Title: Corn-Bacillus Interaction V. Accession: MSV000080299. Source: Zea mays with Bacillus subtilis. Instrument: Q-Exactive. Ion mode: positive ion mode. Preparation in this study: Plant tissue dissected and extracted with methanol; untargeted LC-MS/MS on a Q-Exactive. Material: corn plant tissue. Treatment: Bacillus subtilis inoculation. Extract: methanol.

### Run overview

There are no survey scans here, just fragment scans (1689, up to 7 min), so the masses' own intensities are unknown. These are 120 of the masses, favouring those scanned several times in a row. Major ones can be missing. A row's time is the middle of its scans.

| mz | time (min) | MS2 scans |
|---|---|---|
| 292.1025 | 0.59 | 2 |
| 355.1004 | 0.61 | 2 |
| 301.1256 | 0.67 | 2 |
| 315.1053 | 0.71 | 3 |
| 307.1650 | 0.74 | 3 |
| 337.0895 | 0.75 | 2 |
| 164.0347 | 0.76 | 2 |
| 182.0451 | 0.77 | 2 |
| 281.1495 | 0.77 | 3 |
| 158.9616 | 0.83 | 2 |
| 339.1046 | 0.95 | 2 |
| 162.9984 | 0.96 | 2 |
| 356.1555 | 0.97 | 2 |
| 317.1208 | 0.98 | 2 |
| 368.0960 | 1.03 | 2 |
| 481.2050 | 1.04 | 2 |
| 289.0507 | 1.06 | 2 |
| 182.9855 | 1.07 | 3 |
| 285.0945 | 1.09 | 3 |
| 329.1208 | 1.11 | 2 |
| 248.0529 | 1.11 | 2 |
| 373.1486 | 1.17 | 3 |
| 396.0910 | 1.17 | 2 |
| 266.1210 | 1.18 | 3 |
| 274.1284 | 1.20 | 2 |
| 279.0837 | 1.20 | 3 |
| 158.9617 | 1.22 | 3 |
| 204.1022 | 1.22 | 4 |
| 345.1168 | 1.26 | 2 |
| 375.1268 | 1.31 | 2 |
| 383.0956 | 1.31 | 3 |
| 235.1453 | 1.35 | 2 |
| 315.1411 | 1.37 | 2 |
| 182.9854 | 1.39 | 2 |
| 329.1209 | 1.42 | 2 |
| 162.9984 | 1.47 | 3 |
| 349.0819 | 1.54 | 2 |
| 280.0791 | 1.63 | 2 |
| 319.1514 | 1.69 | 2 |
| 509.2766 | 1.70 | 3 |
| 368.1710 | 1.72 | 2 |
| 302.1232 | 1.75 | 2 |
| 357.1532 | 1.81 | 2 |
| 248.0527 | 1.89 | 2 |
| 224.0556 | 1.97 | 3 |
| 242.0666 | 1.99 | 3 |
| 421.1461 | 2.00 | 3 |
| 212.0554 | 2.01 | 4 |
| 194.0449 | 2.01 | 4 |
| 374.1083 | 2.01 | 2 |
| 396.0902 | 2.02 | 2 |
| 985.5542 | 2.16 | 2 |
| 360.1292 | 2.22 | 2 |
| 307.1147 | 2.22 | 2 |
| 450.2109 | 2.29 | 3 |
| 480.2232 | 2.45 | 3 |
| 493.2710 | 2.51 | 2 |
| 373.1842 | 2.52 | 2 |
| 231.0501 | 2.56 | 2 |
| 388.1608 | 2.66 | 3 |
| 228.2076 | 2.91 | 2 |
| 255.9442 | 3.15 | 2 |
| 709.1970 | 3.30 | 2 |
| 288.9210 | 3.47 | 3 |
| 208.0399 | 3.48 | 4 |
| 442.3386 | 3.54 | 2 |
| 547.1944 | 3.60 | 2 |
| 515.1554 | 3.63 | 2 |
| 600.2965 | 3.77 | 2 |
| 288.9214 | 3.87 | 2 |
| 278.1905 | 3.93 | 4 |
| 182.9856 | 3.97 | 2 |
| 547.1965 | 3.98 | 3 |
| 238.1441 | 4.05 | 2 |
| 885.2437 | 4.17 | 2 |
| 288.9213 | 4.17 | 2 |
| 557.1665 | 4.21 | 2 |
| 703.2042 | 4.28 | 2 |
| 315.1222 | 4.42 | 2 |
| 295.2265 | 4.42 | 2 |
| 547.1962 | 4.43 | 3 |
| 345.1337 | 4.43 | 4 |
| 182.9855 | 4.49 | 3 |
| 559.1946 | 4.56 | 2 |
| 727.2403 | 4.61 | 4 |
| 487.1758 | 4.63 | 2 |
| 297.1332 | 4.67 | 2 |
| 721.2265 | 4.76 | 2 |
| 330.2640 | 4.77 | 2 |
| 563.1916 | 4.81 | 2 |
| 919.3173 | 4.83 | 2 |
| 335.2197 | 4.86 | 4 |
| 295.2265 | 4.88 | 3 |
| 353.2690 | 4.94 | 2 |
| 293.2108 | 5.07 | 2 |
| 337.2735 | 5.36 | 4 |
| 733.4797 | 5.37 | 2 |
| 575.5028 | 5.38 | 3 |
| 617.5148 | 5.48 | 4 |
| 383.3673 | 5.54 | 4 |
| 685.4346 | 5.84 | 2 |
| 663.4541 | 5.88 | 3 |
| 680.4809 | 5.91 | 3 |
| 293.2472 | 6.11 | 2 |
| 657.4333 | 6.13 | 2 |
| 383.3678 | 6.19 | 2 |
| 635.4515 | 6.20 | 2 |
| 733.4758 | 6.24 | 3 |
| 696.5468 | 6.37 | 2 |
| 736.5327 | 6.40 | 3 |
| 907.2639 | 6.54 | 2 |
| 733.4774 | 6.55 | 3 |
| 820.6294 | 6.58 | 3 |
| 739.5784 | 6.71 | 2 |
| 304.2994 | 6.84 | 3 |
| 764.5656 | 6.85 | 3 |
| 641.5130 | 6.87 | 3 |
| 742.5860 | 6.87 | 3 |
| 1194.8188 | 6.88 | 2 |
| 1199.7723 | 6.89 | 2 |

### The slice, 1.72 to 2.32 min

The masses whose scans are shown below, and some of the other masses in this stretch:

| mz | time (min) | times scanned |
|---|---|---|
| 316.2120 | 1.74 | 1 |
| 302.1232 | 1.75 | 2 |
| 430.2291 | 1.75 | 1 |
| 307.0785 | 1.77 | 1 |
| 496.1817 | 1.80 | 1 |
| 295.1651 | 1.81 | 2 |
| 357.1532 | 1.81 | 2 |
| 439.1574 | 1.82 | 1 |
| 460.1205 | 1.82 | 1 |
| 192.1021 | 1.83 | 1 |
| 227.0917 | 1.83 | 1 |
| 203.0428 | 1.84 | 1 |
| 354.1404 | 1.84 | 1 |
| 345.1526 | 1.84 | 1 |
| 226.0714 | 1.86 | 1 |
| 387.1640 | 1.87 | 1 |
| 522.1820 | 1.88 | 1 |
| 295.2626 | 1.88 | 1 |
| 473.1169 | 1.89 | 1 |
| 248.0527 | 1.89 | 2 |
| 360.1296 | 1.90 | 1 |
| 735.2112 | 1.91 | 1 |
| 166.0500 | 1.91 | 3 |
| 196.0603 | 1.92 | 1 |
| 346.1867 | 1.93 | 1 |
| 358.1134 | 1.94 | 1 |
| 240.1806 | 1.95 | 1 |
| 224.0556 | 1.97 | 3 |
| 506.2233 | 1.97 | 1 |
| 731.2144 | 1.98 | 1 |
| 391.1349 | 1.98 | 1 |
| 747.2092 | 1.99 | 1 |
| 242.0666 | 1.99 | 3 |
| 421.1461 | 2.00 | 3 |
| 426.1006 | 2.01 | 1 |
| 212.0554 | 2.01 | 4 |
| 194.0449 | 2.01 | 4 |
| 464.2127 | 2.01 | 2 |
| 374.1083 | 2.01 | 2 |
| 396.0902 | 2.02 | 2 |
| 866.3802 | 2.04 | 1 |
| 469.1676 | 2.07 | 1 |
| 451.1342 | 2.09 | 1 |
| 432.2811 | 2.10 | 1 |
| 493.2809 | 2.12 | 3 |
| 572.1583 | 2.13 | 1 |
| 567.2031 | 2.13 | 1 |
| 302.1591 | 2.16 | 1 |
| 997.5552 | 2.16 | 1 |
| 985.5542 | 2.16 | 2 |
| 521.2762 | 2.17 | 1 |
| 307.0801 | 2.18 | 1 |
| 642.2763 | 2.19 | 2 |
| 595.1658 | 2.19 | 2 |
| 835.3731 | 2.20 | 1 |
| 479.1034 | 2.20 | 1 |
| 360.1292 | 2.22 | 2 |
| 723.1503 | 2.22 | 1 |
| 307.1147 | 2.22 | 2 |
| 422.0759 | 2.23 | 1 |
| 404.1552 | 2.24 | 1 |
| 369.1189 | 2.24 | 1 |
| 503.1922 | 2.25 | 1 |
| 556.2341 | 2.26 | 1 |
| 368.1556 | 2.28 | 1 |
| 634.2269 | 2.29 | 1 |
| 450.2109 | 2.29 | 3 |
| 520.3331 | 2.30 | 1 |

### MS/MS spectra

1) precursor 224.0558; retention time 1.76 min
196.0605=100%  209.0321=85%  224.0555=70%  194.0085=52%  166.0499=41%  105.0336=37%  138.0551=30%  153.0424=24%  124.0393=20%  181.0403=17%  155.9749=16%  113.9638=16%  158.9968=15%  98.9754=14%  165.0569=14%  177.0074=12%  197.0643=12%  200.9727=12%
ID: Likely formula C10H9NO5 ([M+H]+, ion C10H10NO5+). Confidence 0.79.
Peak assignments:
224.0555 C10H10NO5+ precursor
209.0321 C9H7NO5+•
196.0605 C9H10NO4+
166.0499 C8H8NO3+
153.0424 C7H7NO3+•
138.0551 C7H8NO2+
124.0393 C6H6NO2+
105.0336 C7H5O+

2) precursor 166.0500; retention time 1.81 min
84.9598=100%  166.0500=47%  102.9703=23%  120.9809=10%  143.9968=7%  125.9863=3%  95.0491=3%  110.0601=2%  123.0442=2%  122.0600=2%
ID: Likely calcium adduct ion: CaC2H12N3O3+. Confidence 0.59.

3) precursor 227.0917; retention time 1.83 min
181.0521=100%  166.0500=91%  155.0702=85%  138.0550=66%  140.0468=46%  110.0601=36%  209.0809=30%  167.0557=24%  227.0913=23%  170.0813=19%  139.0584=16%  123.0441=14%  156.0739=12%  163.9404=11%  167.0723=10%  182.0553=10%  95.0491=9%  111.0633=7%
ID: Best ion formula, uncertain: C11H15O5+. Much of the strong signal is not assigned to this ion.

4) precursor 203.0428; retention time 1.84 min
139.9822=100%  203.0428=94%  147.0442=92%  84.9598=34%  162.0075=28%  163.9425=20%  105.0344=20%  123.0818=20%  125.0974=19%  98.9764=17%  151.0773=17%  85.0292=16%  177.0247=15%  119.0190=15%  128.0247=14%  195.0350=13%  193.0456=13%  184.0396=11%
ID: Reads as inorganic or metal-containing ion. This scan alone may not settle the call. Confidence 0.78.

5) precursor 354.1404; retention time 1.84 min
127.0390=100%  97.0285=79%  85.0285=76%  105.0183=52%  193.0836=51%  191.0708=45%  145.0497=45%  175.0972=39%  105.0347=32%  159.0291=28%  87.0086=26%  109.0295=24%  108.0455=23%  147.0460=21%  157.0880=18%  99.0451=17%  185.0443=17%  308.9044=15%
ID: Likely formula C13H20O10 ([M+NH4]+, ion C13H24NO10+). Confidence 0.91.
Peak assignments:
191.0708 C11H11O3+
185.0443 C8H9O5+
175.0972 C8H15O4+
159.0291 C6H7O5+
157.0880 C11H11N+•
145.0497 C6H9O4+
127.0390 C6H7O3+
105.0183 C3H5O4+
97.0285 C5H5O2+
87.0086 C3H3O3+
85.0285 C4H5O2+

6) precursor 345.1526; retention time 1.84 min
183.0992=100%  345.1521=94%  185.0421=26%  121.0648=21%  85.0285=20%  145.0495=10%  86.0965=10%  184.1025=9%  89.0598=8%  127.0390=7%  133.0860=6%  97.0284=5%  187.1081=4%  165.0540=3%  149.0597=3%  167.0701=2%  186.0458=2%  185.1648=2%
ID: Likely formula C14H26O8 ([M+Na]+, ion C14H26NaO8+). Confidence 0.70.
Peak assignments:
345.1521 C14H26NaO8+ precursor
185.0421 C6H10NaO5+
183.0992 C8H16NaO3+
145.0495 C6H9O4+
133.0860 C6H13O3+
127.0390 C6H7O3+
121.0648 C8H9O+
97.0284 C5H5O2+
89.0598 C4H9O2+
85.0285 C4H5O2+

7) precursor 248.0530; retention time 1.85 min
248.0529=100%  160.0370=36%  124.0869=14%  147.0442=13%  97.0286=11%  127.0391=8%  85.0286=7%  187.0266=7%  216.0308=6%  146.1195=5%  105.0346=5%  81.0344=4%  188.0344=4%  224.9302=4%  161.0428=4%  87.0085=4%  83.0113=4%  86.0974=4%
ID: Likely formula C10H11NO5 ([M+Na]+, ion C10H11NNaO5+). Another ion of the same compound would help confirm this. Confidence 0.89.
Peak assignments:
248.0529 C10H11NNaO5+ precursor
188.0344 C10H6NO3+
160.0370 C7H7NNaO2+
147.0442 C9H7O2+
127.0391 C6H7O3+
97.0286 C5H5O2+
87.0085 C3H3O3+
85.0286 C4H5O2+
83.0113 C2H4NaO2+
81.0344 C5H5O+

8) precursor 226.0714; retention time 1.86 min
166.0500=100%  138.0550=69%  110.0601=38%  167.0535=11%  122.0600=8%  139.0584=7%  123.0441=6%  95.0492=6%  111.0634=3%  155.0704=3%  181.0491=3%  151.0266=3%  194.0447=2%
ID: Appears at about the same time as scan 7, and together they fit one molecule, C10H11NO5, as [M+Na]+ there and [M+H]+ here. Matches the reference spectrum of HDMBOA. Formula C10H11NO5, ion [M+H]+, structure COc1ccc2c(c1)OC(O)C(=O)N2OC. Stereochemistry is not determined.
Peak assignments:
166.0500 C8H8NO3+
155.0704 C8H11O3+
138.0550 C7H8NO2+
122.0600 C7H8NO+
110.0601 C6H8NO+

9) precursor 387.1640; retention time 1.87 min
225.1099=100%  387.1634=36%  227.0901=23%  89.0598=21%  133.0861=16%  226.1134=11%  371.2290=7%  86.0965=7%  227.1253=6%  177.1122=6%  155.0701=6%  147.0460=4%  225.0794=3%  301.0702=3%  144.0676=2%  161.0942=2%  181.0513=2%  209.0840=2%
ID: Best ion formula, uncertain: C16H28NaO9+. This scan alone may not settle the call. Confidence 0.68.
Peak assignments:
387.1634 C16H28NaO9+ precursor
227.1253 C10H20NaO4+
227.0901 C9H16NaO5+
225.1099 C10H18NaO4+
177.1122 C8H17O4+
155.0701 C8H11O3+
133.0861 C6H13O3+
89.0598 C4H9O2+

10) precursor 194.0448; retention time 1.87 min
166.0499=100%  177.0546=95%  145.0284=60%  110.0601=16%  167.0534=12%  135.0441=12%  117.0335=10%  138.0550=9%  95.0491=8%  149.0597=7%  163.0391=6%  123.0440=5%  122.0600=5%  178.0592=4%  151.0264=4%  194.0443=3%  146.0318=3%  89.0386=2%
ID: Composition C9H8NO4+; not identified further. May be an in-source fragment.

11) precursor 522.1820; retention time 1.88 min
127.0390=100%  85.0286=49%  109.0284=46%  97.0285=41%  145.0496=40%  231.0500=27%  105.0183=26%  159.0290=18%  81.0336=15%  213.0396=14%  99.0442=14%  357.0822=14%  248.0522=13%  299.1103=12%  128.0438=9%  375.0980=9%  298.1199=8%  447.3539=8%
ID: Likely formula C21H28O14 ([M+NH4]+, ion C21H32NO14+). Confidence 0.95.
Peak assignments:
357.0822 C15H17O10+
248.0522 C9H12O8+•
231.0500 C9H11O7+
213.0396 C9H9O6+
159.0290 C6H7O5+
145.0496 C6H9O4+
127.0390 C6H7O3+
109.0284 C6H5O2+
105.0183 C3H5O4+
99.0442 C5H7O2+
97.0285 C5H5O2+
85.0286 C4H5O2+
81.0336 C5H5O+

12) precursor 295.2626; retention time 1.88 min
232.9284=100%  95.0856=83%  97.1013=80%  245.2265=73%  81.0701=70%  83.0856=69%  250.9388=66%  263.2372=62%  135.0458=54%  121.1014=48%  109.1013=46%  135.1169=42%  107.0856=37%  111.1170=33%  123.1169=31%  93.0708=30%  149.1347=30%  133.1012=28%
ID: Mass differences fit CH4O to 263.2372. By mass alone: 135.1169 C10H15+, 123.1169 C9H15+, 121.1014 C9H13+, 111.1170 C8H15+, 109.1013 C8H13+, 107.0856 C8H11+, 97.1013 C7H13+, 95.0856 C7H11+, 83.0856 C6H11+, 81.0701 C6H9+.

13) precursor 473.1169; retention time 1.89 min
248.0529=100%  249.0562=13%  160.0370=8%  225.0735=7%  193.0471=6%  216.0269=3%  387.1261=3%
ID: Appears at about the same time as scan 8, and the two masses fit one molecule, C10H11NO5, as [M+H]+ there and [2M+Na]+ here. The ion is then C20H22N2NaO10+.
Peak assignments:
248.0529 C10H11NNaO5+
225.0735 C9H14NaO5+
193.0471 C8H10NaO4+
160.0370 C7H7NNaO2+

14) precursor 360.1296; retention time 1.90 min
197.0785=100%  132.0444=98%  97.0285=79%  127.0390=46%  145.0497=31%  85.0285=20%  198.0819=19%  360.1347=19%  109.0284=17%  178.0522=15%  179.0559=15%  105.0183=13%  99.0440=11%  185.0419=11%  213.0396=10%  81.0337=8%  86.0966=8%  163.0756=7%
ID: Best ion formula, uncertain: C15H22NO9+. Confidence 0.88.
Peak assignments:
213.0396 C9H9O6+
179.0559 C6H11O6+
163.0756 C10H11O2+
145.0497 C6H9O4+
127.0390 C6H7O3+
109.0284 C6H5O2+
105.0183 C3H5O4+
99.0440 C5H7O2+
97.0285 C5H5O2+
85.0285 C4H5O2+
81.0337 C5H5O+

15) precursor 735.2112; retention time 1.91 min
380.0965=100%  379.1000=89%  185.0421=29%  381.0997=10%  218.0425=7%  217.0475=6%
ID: Composition C32H40NaO18+; not identified further. Confidence 0.93.
Peak assignments:
380.0965 C14H20O12+•
379.1000 C16H20NaO9+
217.0475 C10H10NaO4+
185.0421 C6H10NaO5+

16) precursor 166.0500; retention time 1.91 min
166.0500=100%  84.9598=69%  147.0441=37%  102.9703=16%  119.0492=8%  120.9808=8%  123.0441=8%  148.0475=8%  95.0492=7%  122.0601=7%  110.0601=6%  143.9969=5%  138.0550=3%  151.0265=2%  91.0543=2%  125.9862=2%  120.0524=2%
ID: Composition C8H8NO3+; not identified further. May be an in-source fragment. Much of the strong signal is not assigned to this ion.

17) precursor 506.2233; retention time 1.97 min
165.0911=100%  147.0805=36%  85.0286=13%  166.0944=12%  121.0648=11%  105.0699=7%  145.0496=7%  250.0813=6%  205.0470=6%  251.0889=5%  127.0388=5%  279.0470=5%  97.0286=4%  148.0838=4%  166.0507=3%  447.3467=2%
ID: Likely formula C22H32O12 ([M+NH4]+, ion C22H36NO12+). Confidence 0.99.
Peak assignments:
165.0911 C10H13O2+
147.0805 C10H11O+
145.0496 C6H9O4+
127.0388 C6H7O3+
121.0648 C8H9O+
105.0699 C8H9+
97.0286 C5H5O2+
85.0286 C4H5O2+

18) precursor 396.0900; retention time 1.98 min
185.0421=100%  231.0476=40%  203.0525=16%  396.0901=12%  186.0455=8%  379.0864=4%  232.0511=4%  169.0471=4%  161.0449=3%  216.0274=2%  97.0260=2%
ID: Likely DIMBOA + O-Hex, COc1ccc2c(c1)OC(OC1OC(CO)C(O)C(O)C1O)C(=O)N2O or a close isomer (C15H19NO10, [M+Na]+). Confidence 0.86.
Peak assignments:
396.0901 C15H19NNaO10+ precursor
231.0476 C7H12NaO7+
203.0525 C6H12NaO6+
185.0421 C6H10NaO5+

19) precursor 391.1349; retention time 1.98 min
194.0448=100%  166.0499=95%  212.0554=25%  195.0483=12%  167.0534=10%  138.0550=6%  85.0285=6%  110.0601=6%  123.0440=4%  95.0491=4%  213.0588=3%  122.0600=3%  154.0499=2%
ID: Comes out with scan 18, and together they fit one molecule, C15H19NO10, as [M+Na]+ there and [M+NH4]+ here. [M+NH4]+ of C15H19NO10: DIMBOA + O-Hex, COc1ccc2c(c1)OC(OC1OC(CO)C(O)C(O)C1O)C(=O)N2O, or an isomer much like it. Confidence 0.90. Class: Organooxygen compounds.
Peak assignments:
212.0554 C9H10NO5+
194.0448 C9H8NO4+
166.0499 C8H8NO3+
138.0550 C7H8NO2+
123.0440 C7H7O2+
110.0601 C6H8NO+
85.0285 C4H5O2+

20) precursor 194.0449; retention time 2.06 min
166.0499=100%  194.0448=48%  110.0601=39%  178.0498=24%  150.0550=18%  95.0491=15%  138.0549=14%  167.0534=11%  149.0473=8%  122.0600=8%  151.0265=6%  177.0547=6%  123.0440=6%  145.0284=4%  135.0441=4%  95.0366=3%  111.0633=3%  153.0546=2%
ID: Composition C9H8NO4+; not identified further. Confidence 1.00.
Peak assignments:
194.0448 C9H8NO4+ precursor
166.0499 C8H8NO3+
150.0550 C8H8NO2+
138.0549 C7H8NO2+
123.0440 C7H7O2+
122.0600 C7H8NO+
110.0601 C6H8NO+
95.0491 C6H7O+

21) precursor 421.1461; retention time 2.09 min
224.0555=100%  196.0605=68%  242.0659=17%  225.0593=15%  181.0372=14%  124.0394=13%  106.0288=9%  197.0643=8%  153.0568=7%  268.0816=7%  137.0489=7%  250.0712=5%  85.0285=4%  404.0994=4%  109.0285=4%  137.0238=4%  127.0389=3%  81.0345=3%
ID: Likely COc1ccc2c(c1OC)OC(OC1OC(CO)C(O)C(O)C1O)C(=O)N2O or a close isomer (C16H21NO11, [M+NH4]+). Confidence 0.71.
Peak assignments:
268.0816 C12H14NO6+
242.0659 C10H12NO6+
224.0555 C10H10NO5+
196.0605 C9H10NO4+
181.0372 C8H7NO4+•
124.0394 C6H6NO2+
106.0288 C6H4NO+
85.0285 C4H5O2+

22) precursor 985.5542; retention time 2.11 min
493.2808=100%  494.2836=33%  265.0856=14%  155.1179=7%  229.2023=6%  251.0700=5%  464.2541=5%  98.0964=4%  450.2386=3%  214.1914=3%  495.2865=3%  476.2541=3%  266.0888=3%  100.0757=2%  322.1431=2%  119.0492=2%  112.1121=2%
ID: Best ion formula, uncertain: C56H73N8O8+. Confidence 0.62.
Peak assignments:
251.0700 C16H11O3+
229.2023 C11H25N4O+
155.1179 C8H15N2O+
98.0964 C6H12N+

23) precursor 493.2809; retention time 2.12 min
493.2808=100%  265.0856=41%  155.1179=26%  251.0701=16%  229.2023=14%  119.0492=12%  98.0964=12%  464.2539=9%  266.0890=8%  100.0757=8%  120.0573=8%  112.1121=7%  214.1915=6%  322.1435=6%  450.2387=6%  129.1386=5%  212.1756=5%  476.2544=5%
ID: [M+H]+ of C28H36N4O4; a weak lead is O=C1C2c3cc(ccc3OC2c2ccc(O)cc2)C2CC(O)=NCCCN1CCCCNCCCN2 or something close to it. Confidence 0.52. Class: 2-arylbenzofuran flavonoids.
Peak assignments:
493.2808 C28H37N4O4+ precursor
476.2544 C28H34N3O4+
464.2539 C27H34N3O4+
450.2387 C26H32N3O4+
322.1435 C20H20NO3+
265.0856 C17H13O3+
251.0701 C16H11O3+
229.2023 C11H25N4O+
214.1915 C11H24N3O+
212.1756 C11H22N3O+
155.1179 C8H15N2O+
129.1386 C7H17N2+
120.0573 C8H8O+•
119.0492 C8H7O+
112.1121 C7H14N+
100.0757 C5H10NO+
98.0964 C6H12N+
Possible structures for C28H36N4O4 [M+H]+ (probability):
O=C1C2c3cc(ccc3OC2c2ccc(O)cc2)C2CC(O)=NCCCN1CCCCNCCCN2, p=0.35
O=C1CC2NCCCNCCCCN(CCCN1)C(=O)C=Cc1ccc(O)c(c1)Oc1ccc2cc1, p=0.12
O=C1CC2NCCCNCCCCN(CCCN1)C(=O)C1c3c(cccc32)OC1c1ccc(O)cc1, p=0.11
O=C1CC2NCCCCNCCCN(CCCN1)C(=O)C1c3cc2ccc3OC1c1ccc(O)cc1, p=0.06
something else, p=0.36

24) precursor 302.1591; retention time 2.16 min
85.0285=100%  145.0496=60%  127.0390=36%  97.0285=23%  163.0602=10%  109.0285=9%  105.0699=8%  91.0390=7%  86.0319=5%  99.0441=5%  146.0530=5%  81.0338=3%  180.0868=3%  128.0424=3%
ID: [M+NH4]+ of Phenylethyl 2-Glucoside (C14H20O6); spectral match. OCC1OC(OCCc2ccccc2)C(O)C(O)C1O No standard was run, so an isomer is possible.
Peak assignments:
180.0868 C6H14NO5+
163.0602 C6H11O5+
145.0496 C6H9O4+
127.0390 C6H7O3+
109.0285 C6H5O2+
105.0699 C8H9+
99.0441 C5H7O2+
97.0285 C5H5O2+
91.0390 C3H7O3+
85.0285 C4H5O2+
81.0338 C5H5O+

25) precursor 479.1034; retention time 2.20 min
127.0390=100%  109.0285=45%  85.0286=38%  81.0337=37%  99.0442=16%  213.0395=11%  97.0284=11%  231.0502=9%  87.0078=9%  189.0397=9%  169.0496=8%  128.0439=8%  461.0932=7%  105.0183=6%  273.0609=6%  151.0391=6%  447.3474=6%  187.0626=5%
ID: Best ion formula, uncertain: C18H23O15+. Confidence 0.77.
Peak assignments:
461.0932 C18H21O14+
273.0609 C11H13O8+
231.0502 C9H11O7+
213.0395 C9H9O6+
189.0397 C7H9O6+
169.0496 C8H9O4+
151.0391 C8H7O3+
127.0390 C6H7O3+
109.0285 C6H5O2+
105.0183 C3H5O4+
99.0442 C5H7O2+
97.0284 C5H5O2+
87.0078 C3H3O3+
85.0286 C4H5O2+
81.0337 C5H5O+

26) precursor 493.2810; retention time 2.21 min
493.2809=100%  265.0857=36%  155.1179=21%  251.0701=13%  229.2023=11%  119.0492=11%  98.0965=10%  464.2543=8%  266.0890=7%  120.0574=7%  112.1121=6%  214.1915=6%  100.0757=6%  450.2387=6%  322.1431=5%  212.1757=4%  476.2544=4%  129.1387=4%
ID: [M+H]+ of C28H36N4O4; a weak lead is O=C1C2c3cc(ccc3OC2c2ccc(O)cc2)C2CC(O)=NCCCN1CCCCNCCCN2 or something close to it. Confidence 0.52. Class: 2-arylbenzofuran flavonoids.
Peak assignments:
493.2809 C28H37N4O4+ precursor
476.2544 C28H34N3O4+
464.2543 C27H34N3O4+
450.2387 C26H32N3O4+
322.1431 C20H20NO3+
265.0857 C17H13O3+
251.0701 C16H11O3+
229.2023 C11H25N4O+
214.1915 C11H24N3O+
212.1757 C11H22N3O+
155.1179 C8H15N2O+
129.1387 C7H17N2+
120.0574 C8H8O+•
119.0492 C8H7O+
112.1121 C7H14N+
100.0757 C5H10NO+
98.0965 C6H12N+
Possible structures for C28H36N4O4 [M+H]+ (probability):
O=C1C2c3cc(ccc3OC2c2ccc(O)cc2)C2CC(O)=NCCCN1CCCCNCCCN2, p=0.35
O=C1CC2NCCCNCCCCN(CCCN1)C(=O)C=Cc1ccc(O)c(c1)Oc1ccc2cc1, p=0.12
O=C1CC2NCCCNCCCCN(CCCN1)C(=O)C1c3c(cccc32)OC1c1ccc(O)cc1, p=0.11
O=C1CC2NCCCCNCCCN(CCCN1)C(=O)C1c3cc2ccc3OC1c1ccc(O)cc1, p=0.06
something else, p=0.36

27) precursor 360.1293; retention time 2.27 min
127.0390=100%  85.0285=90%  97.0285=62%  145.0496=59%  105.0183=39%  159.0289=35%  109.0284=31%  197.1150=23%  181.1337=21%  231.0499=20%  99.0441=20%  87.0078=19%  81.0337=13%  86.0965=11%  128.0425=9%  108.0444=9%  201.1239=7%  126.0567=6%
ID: Likely O=C(O)CC(=O)OCC1OC(Oc2ccccc2)C(O)C(O)C1O or a close isomer (C15H18O9, [M+NH4]+). Confidence 0.72.
Peak assignments:
231.0499 C9H11O7+
159.0289 C6H7O5+
145.0496 C6H9O4+
127.0390 C6H7O3+
109.0284 C6H5O2+
105.0183 C3H5O4+
99.0441 C5H7O2+
97.0285 C5H5O2+
87.0078 C3H3O3+
85.0285 C4H5O2+
81.0337 C5H5O+

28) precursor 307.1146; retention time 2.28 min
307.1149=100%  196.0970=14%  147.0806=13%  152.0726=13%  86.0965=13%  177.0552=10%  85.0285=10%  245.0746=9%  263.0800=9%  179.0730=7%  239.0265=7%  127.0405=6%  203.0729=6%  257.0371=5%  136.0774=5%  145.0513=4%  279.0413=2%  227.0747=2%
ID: Appears at about the same time as scan 24, and the two masses fit one molecule, C14H20O6, as [M+NH4]+ there and [M+Na]+ here. Without that clue: By mass alone: 86.0965 C5H12N+, 85.0285 C4H5O2+.

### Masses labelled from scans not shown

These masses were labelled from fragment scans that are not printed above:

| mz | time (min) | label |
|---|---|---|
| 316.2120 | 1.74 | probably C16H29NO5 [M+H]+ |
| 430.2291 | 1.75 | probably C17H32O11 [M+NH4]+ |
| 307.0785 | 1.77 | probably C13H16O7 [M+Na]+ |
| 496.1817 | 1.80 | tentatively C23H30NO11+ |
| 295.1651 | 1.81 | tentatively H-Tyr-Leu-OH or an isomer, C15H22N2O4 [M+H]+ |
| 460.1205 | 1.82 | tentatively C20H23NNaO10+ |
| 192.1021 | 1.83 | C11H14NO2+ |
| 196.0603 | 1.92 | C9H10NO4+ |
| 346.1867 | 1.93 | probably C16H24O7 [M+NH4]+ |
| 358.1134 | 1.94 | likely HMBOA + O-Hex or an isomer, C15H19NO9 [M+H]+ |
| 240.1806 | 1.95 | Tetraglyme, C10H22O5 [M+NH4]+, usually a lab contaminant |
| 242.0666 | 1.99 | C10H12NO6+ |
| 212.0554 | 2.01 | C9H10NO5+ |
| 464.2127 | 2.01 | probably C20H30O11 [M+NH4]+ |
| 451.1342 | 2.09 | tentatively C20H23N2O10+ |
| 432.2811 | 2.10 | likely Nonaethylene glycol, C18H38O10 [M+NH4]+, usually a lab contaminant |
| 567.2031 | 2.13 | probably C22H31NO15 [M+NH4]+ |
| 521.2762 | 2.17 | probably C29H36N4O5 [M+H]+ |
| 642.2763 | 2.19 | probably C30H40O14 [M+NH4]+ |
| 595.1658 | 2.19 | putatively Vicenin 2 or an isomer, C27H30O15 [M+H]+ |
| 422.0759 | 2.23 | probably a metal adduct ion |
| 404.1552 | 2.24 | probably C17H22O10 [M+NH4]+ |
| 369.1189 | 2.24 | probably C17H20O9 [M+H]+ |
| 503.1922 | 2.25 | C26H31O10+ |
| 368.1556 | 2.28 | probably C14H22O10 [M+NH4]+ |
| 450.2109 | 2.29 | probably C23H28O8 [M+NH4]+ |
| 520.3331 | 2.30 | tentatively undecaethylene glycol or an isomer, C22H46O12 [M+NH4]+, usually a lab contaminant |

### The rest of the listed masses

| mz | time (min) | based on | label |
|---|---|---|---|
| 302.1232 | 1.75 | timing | probably [M+NH4]+ of the molecule that gives 307.0785 (C13H16O7) |
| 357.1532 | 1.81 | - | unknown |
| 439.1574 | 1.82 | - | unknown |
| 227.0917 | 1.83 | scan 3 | tentatively C11H15O5+ (the spectrum may be mixed) |
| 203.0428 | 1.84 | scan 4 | probably an inorganic or metal-containing ion |
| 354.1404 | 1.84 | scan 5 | probably C13H20O10 [M+NH4]+ |
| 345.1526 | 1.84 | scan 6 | probably C14H26O8 [M+Na]+ |
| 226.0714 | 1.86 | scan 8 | putatively HDMBOA, C10H11NO5 [M+H]+ |
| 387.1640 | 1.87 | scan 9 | tentatively C16H28NaO9+ |
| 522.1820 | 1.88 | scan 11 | probably C21H28O14 [M+NH4]+ |
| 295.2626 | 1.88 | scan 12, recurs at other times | unknown (perhaps background, or a peak's tail) |
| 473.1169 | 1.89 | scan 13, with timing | probably [2M+Na]+ of the molecule that gives 226.0714 (putatively HDMBOA) |
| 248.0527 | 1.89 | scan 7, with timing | probably [M+Na]+ of the molecule that gives 226.0714 (putatively HDMBOA) |
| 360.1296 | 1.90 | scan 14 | tentatively C15H22NO9+ |
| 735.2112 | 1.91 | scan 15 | C32H40NaO18+ |
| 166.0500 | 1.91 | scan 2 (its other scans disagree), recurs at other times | probably a calcium adduct ion (perhaps background, or a peak's tail) |
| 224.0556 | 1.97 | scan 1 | probably C10H9NO5 [M+H]+ |
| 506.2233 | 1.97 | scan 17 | probably C22H32O12 [M+NH4]+ |
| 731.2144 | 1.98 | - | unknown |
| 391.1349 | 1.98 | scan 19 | DIMBOA + O-Hex or an isomer, C15H19NO10 [M+NH4]+ |
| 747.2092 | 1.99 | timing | probably [2M+H]+ of the molecule that gives 391.1349 (DIMBOA + O-Hex or an isomer) |
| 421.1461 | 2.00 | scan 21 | likely COc1ccc2c(c1OC)OC(OC1OC(CO)C(O)C(O)C1O)C(=O)N2O or an isomer, C16H21NO11 [M+NH4]+ |
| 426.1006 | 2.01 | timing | probably [M+Na]+ of the molecule that gives 421.1461 (C16H21NO11) |
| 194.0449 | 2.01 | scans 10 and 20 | probably C9H8NO4+ |
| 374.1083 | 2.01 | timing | probably [M+H]+ of the molecule that gives 391.1349 (DIMBOA + O-Hex or an isomer) |
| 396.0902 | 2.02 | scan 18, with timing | probably [M+Na]+ of the molecule that gives 391.1349 (DIMBOA + O-Hex or an isomer) |
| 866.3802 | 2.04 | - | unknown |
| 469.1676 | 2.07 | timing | probably [M+Na]+ of the molecule that gives 464.2127 (C20H30O11) |
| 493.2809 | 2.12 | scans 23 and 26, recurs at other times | tentatively O=C1C2c3cc(ccc3OC2c2ccc(O)cc2)C2CC(O)=NCCCN1CCCCNCCCN2 or an isomer, C28H36N4O4 [M+H]+ (perhaps background, or a peak's tail) |
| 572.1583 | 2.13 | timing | probably [M+Na]+ of the molecule that gives 567.2031 (C22H31NO15) |
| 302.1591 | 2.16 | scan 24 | putatively Phenylethyl 2-Glucoside or an isomer, C14H20O6 [M+NH4]+ |
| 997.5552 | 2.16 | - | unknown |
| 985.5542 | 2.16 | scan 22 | tentatively C56H73N8O8+ |
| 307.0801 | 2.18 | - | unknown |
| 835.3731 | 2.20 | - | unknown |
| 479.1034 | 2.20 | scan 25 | tentatively C18H23O15+ |
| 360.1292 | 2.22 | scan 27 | likely O=C(O)CC(=O)OCC1OC(Oc2ccccc2)C(O)C(O)C1O or an isomer, C15H18O9 [M+NH4]+ |
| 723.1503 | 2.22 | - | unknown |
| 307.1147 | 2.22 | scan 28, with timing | probably [M+Na]+ of the molecule that gives 302.1591 (putatively Phenylethyl 2-Glucoside or an isomer) |
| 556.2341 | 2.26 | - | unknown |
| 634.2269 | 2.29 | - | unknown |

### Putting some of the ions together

- At 1.77 min, 2 masses probably come from one molecule, C13H16O7: 307.0785 [M+Na]+ and 302.1232 [M+NH4]+.
- At 1.86 min, 3 masses probably come from one molecule, putatively HDMBOA (C10H11NO5): 226.0714 [M+H]+, 248.0527 [M+Na]+ and 473.1169 [2M+Na]+.
- At 1.98 min, 4 masses probably come from one molecule, DIMBOA + O-Hex or an isomer (C15H19NO10): 391.1349 [M+NH4]+, 374.1083 [M+H]+, 396.0902 [M+Na]+ and 747.2092 [2M+H]+.
- At 2.00 min, 2 masses probably come from one molecule, likely COc1ccc2c(c1OC)OC(OC1OC(CO)C(O)C(O)C1O)C(=O)N2O or an isomer (C16H21NO11): 421.1461 [M+NH4]+ and 426.1006 [M+Na]+.
- At 2.01 min, 2 masses probably come from one molecule, C20H30O11: 464.2127 [M+NH4]+ and 469.1676 [M+Na]+.
- At 2.13 min, 2 masses probably come from one molecule, C22H31NO15: 567.2031 [M+NH4]+ and 572.1583 [M+Na]+.
- At 2.16 min, 2 masses probably come from one molecule, putatively Phenylethyl 2-Glucoside or an isomer (C14H20O6): 302.1591 [M+NH4]+ and 307.1147 [M+Na]+.